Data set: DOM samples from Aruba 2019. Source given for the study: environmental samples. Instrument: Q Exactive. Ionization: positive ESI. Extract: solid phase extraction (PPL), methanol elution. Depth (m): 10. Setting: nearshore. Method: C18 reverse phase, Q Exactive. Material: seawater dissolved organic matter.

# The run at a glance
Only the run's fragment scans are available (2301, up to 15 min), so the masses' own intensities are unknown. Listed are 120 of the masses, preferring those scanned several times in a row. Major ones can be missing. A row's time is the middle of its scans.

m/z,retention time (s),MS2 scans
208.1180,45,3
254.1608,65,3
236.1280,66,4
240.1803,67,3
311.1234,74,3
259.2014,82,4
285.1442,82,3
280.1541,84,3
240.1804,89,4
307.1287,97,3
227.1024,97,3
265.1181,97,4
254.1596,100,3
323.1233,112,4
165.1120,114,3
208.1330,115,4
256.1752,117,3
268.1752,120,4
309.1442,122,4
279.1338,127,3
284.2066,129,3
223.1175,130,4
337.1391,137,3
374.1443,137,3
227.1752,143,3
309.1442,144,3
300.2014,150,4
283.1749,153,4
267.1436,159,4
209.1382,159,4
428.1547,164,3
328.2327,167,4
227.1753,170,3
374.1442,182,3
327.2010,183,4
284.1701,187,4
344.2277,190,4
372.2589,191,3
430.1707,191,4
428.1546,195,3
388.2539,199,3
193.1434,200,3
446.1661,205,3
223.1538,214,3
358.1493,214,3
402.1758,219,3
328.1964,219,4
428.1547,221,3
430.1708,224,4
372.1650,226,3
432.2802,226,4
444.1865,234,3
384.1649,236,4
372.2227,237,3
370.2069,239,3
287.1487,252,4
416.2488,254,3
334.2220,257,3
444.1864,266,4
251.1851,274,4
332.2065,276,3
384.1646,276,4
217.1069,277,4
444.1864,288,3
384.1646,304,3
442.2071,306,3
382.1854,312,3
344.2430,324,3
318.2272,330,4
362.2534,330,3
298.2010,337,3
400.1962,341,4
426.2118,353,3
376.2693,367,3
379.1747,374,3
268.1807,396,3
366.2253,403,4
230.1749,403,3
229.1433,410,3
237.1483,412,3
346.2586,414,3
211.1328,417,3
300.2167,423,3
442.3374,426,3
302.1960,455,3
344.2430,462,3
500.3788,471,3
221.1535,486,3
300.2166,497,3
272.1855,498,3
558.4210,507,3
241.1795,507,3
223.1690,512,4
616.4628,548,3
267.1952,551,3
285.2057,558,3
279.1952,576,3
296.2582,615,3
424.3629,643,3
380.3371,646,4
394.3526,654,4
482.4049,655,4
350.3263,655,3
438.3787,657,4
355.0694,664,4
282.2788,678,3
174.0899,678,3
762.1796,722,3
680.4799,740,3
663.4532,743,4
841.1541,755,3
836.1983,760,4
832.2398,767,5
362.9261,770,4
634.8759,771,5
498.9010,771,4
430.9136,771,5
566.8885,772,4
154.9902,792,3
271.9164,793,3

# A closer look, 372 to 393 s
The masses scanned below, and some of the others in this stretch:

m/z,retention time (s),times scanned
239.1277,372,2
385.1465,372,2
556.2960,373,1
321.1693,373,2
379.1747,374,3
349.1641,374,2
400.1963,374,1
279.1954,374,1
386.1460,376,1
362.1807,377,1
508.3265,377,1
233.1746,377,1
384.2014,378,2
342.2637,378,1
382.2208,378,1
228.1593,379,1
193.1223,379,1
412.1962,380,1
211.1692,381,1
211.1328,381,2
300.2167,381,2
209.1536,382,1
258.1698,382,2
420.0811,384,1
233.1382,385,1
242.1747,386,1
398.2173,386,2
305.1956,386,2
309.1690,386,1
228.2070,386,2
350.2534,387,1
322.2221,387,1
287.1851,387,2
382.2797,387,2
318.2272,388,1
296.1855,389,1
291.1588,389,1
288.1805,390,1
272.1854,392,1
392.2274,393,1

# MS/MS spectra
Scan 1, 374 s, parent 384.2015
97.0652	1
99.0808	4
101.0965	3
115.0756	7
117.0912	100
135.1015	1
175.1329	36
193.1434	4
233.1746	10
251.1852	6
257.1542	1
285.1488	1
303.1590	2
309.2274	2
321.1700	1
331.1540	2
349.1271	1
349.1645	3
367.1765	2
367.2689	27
C19H30NO7+; most likely C19H26O7 as [M+NH4]+. No structure assigned. Estimated probability 0.90.
Peaks: 115.0756 = C6H11O2+; 117.0912 = C6H13O2+; 175.1329 = C9H19O3+; 233.1746 = C12H25O4+

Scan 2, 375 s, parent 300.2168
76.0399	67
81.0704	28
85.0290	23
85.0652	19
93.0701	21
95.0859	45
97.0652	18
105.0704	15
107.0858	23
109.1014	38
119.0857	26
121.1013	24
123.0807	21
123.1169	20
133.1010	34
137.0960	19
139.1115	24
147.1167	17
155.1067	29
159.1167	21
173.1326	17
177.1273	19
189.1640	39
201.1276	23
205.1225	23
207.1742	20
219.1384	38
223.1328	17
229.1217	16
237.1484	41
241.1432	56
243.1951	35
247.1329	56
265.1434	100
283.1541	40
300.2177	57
Best ion formula, uncertain: C16H30NO4+. Estimated probability 0.63.
Chance of each structure for C16H26O4 [M+NH4]+: 18% CC12CC(O)C3C(C)(C)C(O)CCC3(C)C1CC(=O)O2; 82% something else
Peaks: 76.0399 = C2H6NO2+; 81.0704 = C6H9+; 85.0290 = C4H5O2+; 85.0652 = C5H9O+; 93.0701 = C7H9+; 95.0859 = C7H11+; 97.0652 = C6H9O+; 105.0704 = C8H9+; 107.0858 = C8H11+; 109.1014 = C8H13+; 119.0857 = C9H11+; 121.1013 = C9H13+; 123.0807 = C8H11O+; 123.1169 = C9H15+; 133.1010 = C10H13+; 137.0960 = C9H13O+; 139.1115 = C9H15O+; 147.1167 = C11H15+; 155.1067 = C9H15O2+; 159.1167 = C12H15+; 173.1326 = C13H17+; 189.1640 = C14H21+; 201.1276 = C14H17O+; 205.1225 = C13H17O2+; 207.1742 = C14H23O+; 219.1384 = C14H19O2+; 223.1328 = C13H19O3+; 237.1484 = C14H21O3+; 241.1432 = C13H21O4+; 243.1951 = C14H27O3+; 300.2177 = C16H30NO4+ precursor

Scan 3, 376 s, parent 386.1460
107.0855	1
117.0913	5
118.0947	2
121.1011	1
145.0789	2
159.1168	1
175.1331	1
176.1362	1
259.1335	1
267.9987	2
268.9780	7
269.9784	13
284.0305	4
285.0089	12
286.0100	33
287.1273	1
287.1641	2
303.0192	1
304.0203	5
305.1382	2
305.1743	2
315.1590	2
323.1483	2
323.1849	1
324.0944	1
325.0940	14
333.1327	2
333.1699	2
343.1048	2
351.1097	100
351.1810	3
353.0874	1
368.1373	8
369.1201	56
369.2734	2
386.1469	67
Losses from the precursor: NH3 to 369.1201, H2O + NH3 to 351.1097. Formula: undetermined. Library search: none.

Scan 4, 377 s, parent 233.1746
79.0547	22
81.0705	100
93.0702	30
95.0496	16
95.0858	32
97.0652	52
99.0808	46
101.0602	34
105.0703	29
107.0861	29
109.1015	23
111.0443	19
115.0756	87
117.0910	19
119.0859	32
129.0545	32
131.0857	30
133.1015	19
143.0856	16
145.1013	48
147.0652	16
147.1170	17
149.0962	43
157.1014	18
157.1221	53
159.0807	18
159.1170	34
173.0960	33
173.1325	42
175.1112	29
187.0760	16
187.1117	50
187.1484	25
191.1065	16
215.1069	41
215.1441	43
Ion formula C12H25O4+; adduct and structure open. Estimated probability 0.99.
Peaks: 79.0547 = C6H7+; 81.0705 = C6H9+; 93.0702 = C7H9+; 95.0496 = C6H7O+; 95.0858 = C7H11+; 97.0652 = C6H9O+; 99.0808 = C6H11O+; 101.0602 = C5H9O2+; 105.0703 = C8H9+; 107.0861 = C8H11+; 109.1015 = C8H13+; 111.0443 = C6H7O2+; 115.0756 = C6H11O2+; 117.0910 = C6H13O2+; 119.0859 = C9H11+; 131.0857 = C10H11+; 133.1015 = C10H13+; 145.1013 = C11H13+; 147.0652 = C6H11O4+; 147.1170 = C11H15+; 149.0962 = C10H13O+; 157.1221 = C9H17O2+

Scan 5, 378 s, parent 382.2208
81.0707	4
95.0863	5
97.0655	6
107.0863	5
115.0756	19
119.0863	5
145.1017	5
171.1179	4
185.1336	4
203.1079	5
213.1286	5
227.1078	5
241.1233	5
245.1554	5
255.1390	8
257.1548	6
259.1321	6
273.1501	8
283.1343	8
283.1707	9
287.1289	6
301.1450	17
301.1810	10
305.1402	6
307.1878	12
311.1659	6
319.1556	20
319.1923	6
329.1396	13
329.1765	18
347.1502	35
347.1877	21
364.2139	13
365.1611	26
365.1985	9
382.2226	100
C20H32NO6+; most likely C20H28O6 as [M+NH4]+. No structure assigned.

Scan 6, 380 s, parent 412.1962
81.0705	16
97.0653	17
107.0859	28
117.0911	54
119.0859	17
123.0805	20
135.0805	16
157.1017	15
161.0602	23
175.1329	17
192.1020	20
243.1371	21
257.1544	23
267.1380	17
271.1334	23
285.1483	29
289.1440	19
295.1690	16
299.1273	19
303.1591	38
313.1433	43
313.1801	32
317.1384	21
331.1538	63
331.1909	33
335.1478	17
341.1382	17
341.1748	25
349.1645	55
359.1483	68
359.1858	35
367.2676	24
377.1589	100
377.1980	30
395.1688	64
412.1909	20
C20H30NO8+; most likely C20H26O8 as [M+NH4]+. No structure assigned. Estimated probability 0.93.
Peaks: 81.0705 = C6H9+; 97.0653 = C6H9O+; 107.0859 = C8H11+; 117.0911 = C6H13O2+; 119.0859 = C9H11+; 123.0805 = C8H11O+; 135.0805 = C9H11O+; 157.1017 = C12H13+; 161.0602 = C10H9O2+; 175.1329 = C9H19O3+; 192.1020 = C11H14NO2+; 257.1544 = C17H21O2+; 267.1380 = C18H19O2+; 271.1334 = C17H19O3+; 285.1483 = C18H21O3+; 289.1440 = C17H21O4+; 299.1273 = C18H19O4+; 303.1591 = C18H23O4+; 313.1433 = C19H21O4+; 317.1384 = C18H21O5+; 331.1538 = C19H23O5+; 341.1382 = C20H21O5+; 349.1645 = C19H25O6+

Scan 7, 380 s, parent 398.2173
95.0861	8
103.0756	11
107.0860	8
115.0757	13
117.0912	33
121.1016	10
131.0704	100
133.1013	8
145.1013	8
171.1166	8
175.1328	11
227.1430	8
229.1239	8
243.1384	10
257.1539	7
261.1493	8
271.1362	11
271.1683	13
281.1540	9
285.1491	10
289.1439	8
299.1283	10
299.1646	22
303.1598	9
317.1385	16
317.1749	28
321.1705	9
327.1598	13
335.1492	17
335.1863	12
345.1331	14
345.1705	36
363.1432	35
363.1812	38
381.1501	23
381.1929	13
C20H32NO7+; most likely C20H28O7 as [M+NH4]+. No structure assigned. Estimated probability 0.97.
Peaks: 95.0861 = C7H11+; 103.0756 = C5H11O2+; 107.0860 = C8H11+; 115.0757 = C6H11O2+; 117.0912 = C6H13O2+; 121.1016 = C9H13+; 131.0704 = C6H11O3+; 133.1013 = C10H13+; 145.1013 = C11H13+; 171.1166 = C13H15+; 175.1328 = C9H19O3+; 257.1539 = C17H21O2+; 261.1493 = C16H21O3+; 281.1540 = C19H21O2+; 285.1491 = C18H21O3+; 289.1439 = C17H21O4+; 299.1283 = C18H19O4+; 299.1646 = C19H23O3+; 303.1598 = C18H23O4+; 317.1385 = C18H21O5+; 317.1749 = C19H25O4+; 321.1705 = C18H25O5+; 327.1598 = C20H23O4+; 335.1492 = C18H23O6+; 335.1863 = C19H27O5+; 345.1705 = C20H25O5+; 363.1812 = C20H27O6+

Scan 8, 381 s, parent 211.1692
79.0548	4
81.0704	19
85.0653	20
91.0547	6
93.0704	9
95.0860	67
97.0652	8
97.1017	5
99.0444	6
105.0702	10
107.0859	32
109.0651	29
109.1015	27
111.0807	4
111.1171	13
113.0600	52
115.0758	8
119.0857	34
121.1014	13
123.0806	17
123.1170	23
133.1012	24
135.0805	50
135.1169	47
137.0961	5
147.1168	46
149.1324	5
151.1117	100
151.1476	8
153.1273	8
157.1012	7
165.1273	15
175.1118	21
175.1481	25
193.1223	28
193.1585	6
C13H23O2+; most likely C13H22O2 as [M+H]+. No structure assigned. Estimated probability 0.80.
Peaks: 79.0548 = C6H7+; 81.0704 = C6H9+; 85.0653 = C5H9O+; 91.0547 = C7H7+; 93.0704 = C7H9+; 95.0860 = C7H11+; 97.0652 = C6H9O+; 97.1017 = C7H13+; 99.0444 = C5H7O2+; 105.0702 = C8H9+; 107.0859 = C8H11+; 109.0651 = C7H9O+; 109.1015 = C8H13+; 111.0807 = C7H11O+; 111.1171 = C8H15+; 113.0600 = C6H9O2+; 115.0758 = C6H11O2+; 121.1014 = C9H13+; 123.0806 = C8H11O+; 123.1170 = C9H15+; 133.1012 = C10H13+; 135.1169 = C10H15+; 137.0961 = C9H13O+; 147.1168 = C11H15+; 149.1324 = C11H17+; 151.1117 = C10H15O+; 151.1476 = C11H19+; 153.1273 = C10H17O+; 165.1273 = C11H17O+; 175.1481 = C13H19+; 193.1585 = C13H21O+

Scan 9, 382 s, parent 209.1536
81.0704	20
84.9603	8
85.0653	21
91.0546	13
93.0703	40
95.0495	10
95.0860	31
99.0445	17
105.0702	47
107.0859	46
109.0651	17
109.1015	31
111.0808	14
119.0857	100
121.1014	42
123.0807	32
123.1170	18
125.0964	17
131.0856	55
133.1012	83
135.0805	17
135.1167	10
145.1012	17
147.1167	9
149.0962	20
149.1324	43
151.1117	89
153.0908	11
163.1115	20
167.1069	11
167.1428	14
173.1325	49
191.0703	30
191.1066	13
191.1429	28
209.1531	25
Ion formula C13H21O2+; adduct and structure open. Estimated probability 1.00.
Peaks: 81.0704 = C6H9+; 85.0653 = C5H9O+; 91.0546 = C7H7+; 93.0703 = C7H9+; 95.0495 = C6H7O+; 95.0860 = C7H11+; 99.0445 = C5H7O2+; 105.0702 = C8H9+; 107.0859 = C8H11+; 109.0651 = C7H9O+; 109.1015 = C8H13+; 111.0808 = C7H11O+; 119.0857 = C9H11+; 121.1014 = C9H13+; 123.0807 = C8H11O+; 123.1170 = C9H15+; 125.0964 = C8H13O+; 131.0856 = C10H11+; 133.1012 = C10H13+; 135.0805 = C9H11O+; 135.1167 = C10H15+; 145.1012 = C11H13+; 147.1167 = C11H15+; 149.0962 = C10H13O+; 149.1324 = C11H17+; 151.1117 = C10H15O+; 153.0908 = C9H13O2+; 163.1115 = C11H15O+; 167.1069 = C10H15O2+; 167.1428 = C11H19O+; 173.1325 = C13H17+; 191.1429 = C13H19O+; 209.1531 = C13H21O2+ precursor

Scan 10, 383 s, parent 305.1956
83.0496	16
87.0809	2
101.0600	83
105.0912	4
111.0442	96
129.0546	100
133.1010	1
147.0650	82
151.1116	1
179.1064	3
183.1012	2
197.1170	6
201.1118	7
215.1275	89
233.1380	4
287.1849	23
C15H29O6+; most likely C15H28O6 as [M+H]+. No structure assigned. Estimated probability 1.00. Likely class: Fatty Acyls.
Chance of each structure for C15H28O6 [M+H]+: 9% CC(C)(CO)COC(=O)CCCCC(=O)OCCCCO (in silico); 6% O=C(CCCCC(=O)OCCCCCO)OCCCCO (in silico); 85% something else
Peaks: 83.0496 = C5H7O+; 101.0600 = C5H9O2+; 105.0912 = C5H13O2+; 111.0442 = C6H7O2+; 129.0546 = C6H9O3+; 147.0650 = C6H11O4+; 201.1118 = C10H17O4+; 215.1275 = C11H19O4+; 287.1849 = C15H27O5+

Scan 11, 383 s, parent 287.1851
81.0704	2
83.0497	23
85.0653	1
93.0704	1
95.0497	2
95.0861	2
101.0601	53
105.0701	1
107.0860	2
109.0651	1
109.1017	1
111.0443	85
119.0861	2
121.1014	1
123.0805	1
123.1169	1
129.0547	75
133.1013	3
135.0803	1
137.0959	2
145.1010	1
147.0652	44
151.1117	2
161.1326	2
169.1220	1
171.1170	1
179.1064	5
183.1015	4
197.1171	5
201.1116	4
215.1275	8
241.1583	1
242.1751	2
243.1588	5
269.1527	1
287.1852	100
Comes out with scan 10, and the two masses fit one molecule, C15H28O6, as [M+H]+ there and [M+H-H2O]+ here. That would make the ion C15H27O5+.
Peaks: 83.0497 = C5H7O+; 101.0601 = C5H9O2+; 111.0443 = C6H7O2+; 129.0547 = C6H9O3+; 147.0652 = C6H11O4+; 183.1015 = C10H15O3+; 197.1171 = C11H17O3+; 201.1116 = C10H17O4+; 215.1275 = C11H19O4+; 243.1588 = C13H23O4+; 287.1852 = C15H27O5+ precursor

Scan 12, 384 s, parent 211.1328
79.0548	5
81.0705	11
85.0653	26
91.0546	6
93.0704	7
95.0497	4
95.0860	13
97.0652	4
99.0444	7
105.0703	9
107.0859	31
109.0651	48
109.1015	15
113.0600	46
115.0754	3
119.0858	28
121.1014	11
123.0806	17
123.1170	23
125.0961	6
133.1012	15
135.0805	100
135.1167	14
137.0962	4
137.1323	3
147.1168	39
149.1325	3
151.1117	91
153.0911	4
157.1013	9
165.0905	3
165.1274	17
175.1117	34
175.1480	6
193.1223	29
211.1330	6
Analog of Methyl jasmonate (CCC=CCC1C(=O)CCC1CC(=O)OC); mass difference -14.0157, -CH2. (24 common, 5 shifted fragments) Formula C12H18O3, [M+H]+. Treat the relationship as a lead only.
Peaks: 79.0548 = C6H7+; 81.0705 = C6H9+; 85.0653 = C5H9O+; 91.0546 = C7H7+; 93.0704 = C7H9+; 95.0497 = C6H7O+; 95.0860 = C7H11+; 97.0652 = C6H9O+; 105.0703 = C8H9+; 107.0859 = C8H11+; 109.0651 = C7H9O+; 109.1015 = C8H13+; 119.0858 = C9H11+; 121.1014 = C9H13+; 123.0806 = C8H11O+; 123.1170 = C9H15+; 133.1012 = C10H13+; 135.0805 = C9H11O+; 135.1167 = C10H15+; 137.0962 = C9H13O+; 147.1168 = C11H15+; 149.1325 = C11H17+; 151.1117 = C10H15O+; 165.0905 = C10H13O2+; 165.1274 = C11H17O+; 175.1117 = C12H15O+; 193.1223 = C12H17O2+; 211.1330 = C12H19O3+ precursor

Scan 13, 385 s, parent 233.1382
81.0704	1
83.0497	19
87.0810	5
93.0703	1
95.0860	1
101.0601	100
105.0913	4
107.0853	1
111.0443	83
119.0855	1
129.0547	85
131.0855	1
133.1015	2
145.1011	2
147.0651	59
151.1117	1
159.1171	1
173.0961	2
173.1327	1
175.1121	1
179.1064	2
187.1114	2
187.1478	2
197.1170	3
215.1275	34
C11H21O5+; most likely C11H20O5 as [M+H]+. No structure assigned. Estimated probability 0.99. Likely class: Hydroxy acids and derivatives.
Chance of each structure for C11H20O5 [M+H]+: 32% neopentyl glycol adipate, CC(C)(CO)COC(=O)CCCCC(=O)O; 4% 6-(3-hydroxypentoxy)-6-oxohexanoic acid, CCC(O)CCOC(=O)CCCCC(=O)O; 64% something else
Peaks: 83.0497 = C5H7O+; 87.0810 = C5H11O+; 101.0601 = C5H9O2+; 111.0443 = C6H7O2+; 129.0547 = C6H9O3+; 147.0651 = C6H11O4+; 215.1275 = C11H19O4+

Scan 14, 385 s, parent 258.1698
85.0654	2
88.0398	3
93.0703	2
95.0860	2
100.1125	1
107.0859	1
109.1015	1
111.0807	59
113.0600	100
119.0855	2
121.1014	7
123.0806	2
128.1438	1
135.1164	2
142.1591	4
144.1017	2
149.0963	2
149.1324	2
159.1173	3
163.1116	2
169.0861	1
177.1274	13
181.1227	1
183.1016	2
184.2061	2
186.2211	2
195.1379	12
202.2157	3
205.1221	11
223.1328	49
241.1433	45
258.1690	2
Ion formula C13H24NO4+; adduct and structure open. Estimated probability 1.00. Likely class: Lactones.
Peaks: 111.0807 = C7H11O+; 113.0600 = C6H9O2+; 121.1014 = C9H13+; 177.1274 = C12H17O+; 195.1379 = C12H19O2+; 205.1221 = C13H17O2+; 223.1328 = C13H19O3+; 241.1433 = C13H21O4+; 258.1690 = C13H24NO4+ precursor

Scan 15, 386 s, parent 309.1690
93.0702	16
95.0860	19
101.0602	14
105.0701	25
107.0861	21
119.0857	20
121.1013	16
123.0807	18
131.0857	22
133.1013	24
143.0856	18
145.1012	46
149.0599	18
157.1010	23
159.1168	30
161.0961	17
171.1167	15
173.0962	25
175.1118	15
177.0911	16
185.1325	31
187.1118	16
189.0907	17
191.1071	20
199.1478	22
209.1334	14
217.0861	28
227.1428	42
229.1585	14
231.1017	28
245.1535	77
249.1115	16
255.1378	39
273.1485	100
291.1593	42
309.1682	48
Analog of 5,8-Dihydroxy-3,5,8-trimethyl-4a,5,6,7,7a,8,9,9a-octahydroazuleno[6,5-b]furan-2(4H)-one (CC1=C2CC3C(CCC3(C)O)C(C)(O)CC2OC1=O); mass difference +42.0106, +C2H2O. 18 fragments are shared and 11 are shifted. Likely C17H24O5, observed as [M+H]+. Treat the relationship as a lead only.
Peaks: 95.0860 = C7H11+; 105.0701 = C8H9+; 107.0861 = C8H11+; 119.0857 = C9H11+; 121.1013 = C9H13+; 123.0807 = C8H11O+; 131.0857 = C10H11+; 133.1013 = C10H13+; 143.0856 = C11H11+; 145.1012 = C11H13+; 149.0599 = C9H9O2+; 157.1010 = C12H13+; 159.1168 = C12H15+; 161.0961 = C11H13O+; 171.1167 = C13H15+; 173.0962 = C12H13O+; 175.1118 = C12H15O+; 185.1325 = C14H17+; 187.1118 = C13H15O+; 189.0907 = C12H13O2+; 191.1071 = C12H15O2+; 227.1428 = C16H19O+; 229.1585 = C16H21O+; 231.1017 = C14H15O3+; 245.1535 = C16H21O2+; 255.1378 = C17H19O2+; 273.1485 = C17H21O3+; 291.1593 = C17H23O4+; 309.1682 = C17H25O5+ precursor

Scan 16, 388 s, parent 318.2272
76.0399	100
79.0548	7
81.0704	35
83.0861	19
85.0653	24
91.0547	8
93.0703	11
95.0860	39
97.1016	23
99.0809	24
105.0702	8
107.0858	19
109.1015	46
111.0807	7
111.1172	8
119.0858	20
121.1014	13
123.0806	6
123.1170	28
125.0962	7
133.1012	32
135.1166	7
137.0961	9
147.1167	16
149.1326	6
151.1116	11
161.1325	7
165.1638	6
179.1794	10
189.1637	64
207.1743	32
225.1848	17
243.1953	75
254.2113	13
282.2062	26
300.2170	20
C16H32NO5+; most likely C16H31NO5 as [M+H]+. No structure assigned. Estimated probability 0.95. Likely class: Carboxylic acids and derivatives.
Peaks: 76.0399 = C2H6NO2+; 79.0548 = C6H7+; 81.0704 = C6H9+; 83.0861 = C6H11+; 85.0653 = C5H9O+; 91.0547 = C7H7+; 93.0703 = C7H9+; 95.0860 = C7H11+; 97.1016 = C7H13+; 99.0809 = C6H11O+; 105.0702 = C8H9+; 107.0858 = C8H11+; 109.1015 = C8H13+; 111.0807 = C7H11O+; 111.1172 = C8H15+; 119.0858 = C9H11+; 121.1014 = C9H13+; 123.0806 = C8H11O+; 123.1170 = C9H15+; 125.0962 = C8H13O+; 133.1012 = C10H13+; 135.1166 = C10H15+; 137.0961 = C9H13O+; 147.1167 = C11H15+; 149.1326 = C11H17+; 151.1116 = C10H15O+; 161.1325 = C12H17+; 165.1638 = C12H21+; 179.1794 = C13H23+; 189.1637 = C14H21+; 207.1743 = C14H23O+; 225.1848 = C14H25O2+; 243.1953 = C14H27O3+; 254.2113 = C15H28NO2+; 282.2062 = C16H28NO3+; 300.2170 = C16H30NO4+

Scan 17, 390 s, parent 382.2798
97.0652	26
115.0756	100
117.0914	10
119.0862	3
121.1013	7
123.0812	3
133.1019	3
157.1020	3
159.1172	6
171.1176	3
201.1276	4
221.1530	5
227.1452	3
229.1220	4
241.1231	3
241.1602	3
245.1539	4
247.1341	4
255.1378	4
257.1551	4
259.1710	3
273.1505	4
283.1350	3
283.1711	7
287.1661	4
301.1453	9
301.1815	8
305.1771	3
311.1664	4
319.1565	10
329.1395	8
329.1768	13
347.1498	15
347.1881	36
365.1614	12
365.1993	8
C18H40NO7+; most likely C18H36O7 as [M+NH4]+. No structure assigned. Estimated probability 0.96.
Peaks: 97.0652 = C6H9O+; 115.0756 = C6H11O2+; 117.0914 = C6H13O2+; 121.1013 = C9H13+; 159.1172 = C12H15+; 201.1276 = C14H17O+

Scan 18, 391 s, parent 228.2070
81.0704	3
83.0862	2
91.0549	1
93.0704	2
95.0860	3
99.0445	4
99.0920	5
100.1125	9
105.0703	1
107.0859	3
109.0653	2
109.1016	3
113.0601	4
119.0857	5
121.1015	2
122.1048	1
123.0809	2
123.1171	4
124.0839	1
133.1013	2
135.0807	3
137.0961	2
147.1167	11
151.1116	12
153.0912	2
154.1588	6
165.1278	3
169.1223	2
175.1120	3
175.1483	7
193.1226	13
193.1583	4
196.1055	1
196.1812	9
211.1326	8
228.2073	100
Losses from the precursor: CH4O to 196.1812. Low-mass fragments fit 154.1588 C10H20N+, 123.1171 C9H15+, 109.1016 C8H13+, 100.1125 C6H14N+, 99.0920 C5H11N2+, 95.0860 C7H11+, 81.0704 C6H9+. Formula: undetermined. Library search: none.

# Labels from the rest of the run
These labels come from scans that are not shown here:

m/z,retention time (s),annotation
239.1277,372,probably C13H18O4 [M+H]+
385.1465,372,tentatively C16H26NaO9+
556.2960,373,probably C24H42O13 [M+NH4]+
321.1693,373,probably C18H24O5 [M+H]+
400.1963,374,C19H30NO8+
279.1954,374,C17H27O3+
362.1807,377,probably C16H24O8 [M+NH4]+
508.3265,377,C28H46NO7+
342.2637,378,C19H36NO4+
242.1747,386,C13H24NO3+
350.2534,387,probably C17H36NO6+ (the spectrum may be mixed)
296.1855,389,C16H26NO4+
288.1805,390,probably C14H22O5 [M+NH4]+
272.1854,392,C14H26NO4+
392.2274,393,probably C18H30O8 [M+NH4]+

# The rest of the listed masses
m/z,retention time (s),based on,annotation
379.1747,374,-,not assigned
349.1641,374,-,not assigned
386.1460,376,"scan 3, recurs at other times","not assigned (perhaps background, or a peak's tail)"
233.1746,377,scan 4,C12H25O4+
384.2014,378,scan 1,probably C19H26O7 [M+NH4]+
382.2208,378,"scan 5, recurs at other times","probably C20H28O6 [M+NH4]+ (perhaps background, or a peak's tail)"
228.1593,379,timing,probably [M+NH4]+ of the molecule that gives 211.1328 (C12H18O3)
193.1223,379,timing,probably [M+H-H2O]+ of the molecule that gives 211.1328 (C12H18O3)
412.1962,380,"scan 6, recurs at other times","probably C20H26O8 [M+NH4]+ (perhaps background, or a peak's tail)"
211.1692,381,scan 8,probably C13H22O2 [M+H]+
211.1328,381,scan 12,probably C12H18O3 [M+H]+
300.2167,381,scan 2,tentatively C16H30NO4+
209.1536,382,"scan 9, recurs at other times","C13H21O2+ (perhaps background, or a peak's tail)"
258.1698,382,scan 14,C13H24NO4+
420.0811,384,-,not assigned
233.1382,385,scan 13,probably C11H20O5 [M+H]+
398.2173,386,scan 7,probably C20H28O7 [M+NH4]+
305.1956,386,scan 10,probably C15H28O6 [M+H]+
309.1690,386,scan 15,probably C17H24O5 [M+H]+
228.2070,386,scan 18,not assigned
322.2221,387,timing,probably [M+NH4]+ of the molecule that gives 305.1956 (C15H28O6)
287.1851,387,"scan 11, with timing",probably [M+H-H2O]+ of the molecule that gives 305.1956 (C15H28O6)
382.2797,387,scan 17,probably C18H36O7 [M+NH4]+
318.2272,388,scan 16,probably C16H31NO5 [M+H]+
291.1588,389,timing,probably [M+H-H2O]+ of the molecule that gives 309.1690 (C17H24O5)

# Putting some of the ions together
- At 381 s, 3 masses probably come from one molecule, C12H18O3: 211.1328 [M+H]+, 228.1593 [M+NH4]+ and 193.1223 [M+H-H2O]+.
- At 386 s, 3 masses probably come from one molecule, C15H28O6: 305.1956 [M+H]+, 322.2221 [M+NH4]+ and 287.1851 [M+H-H2O]+.
- At 386 s, 2 masses probably come from one molecule, C17H24O5: 309.1690 [M+H]+ and 291.1588 [M+H-H2O]+.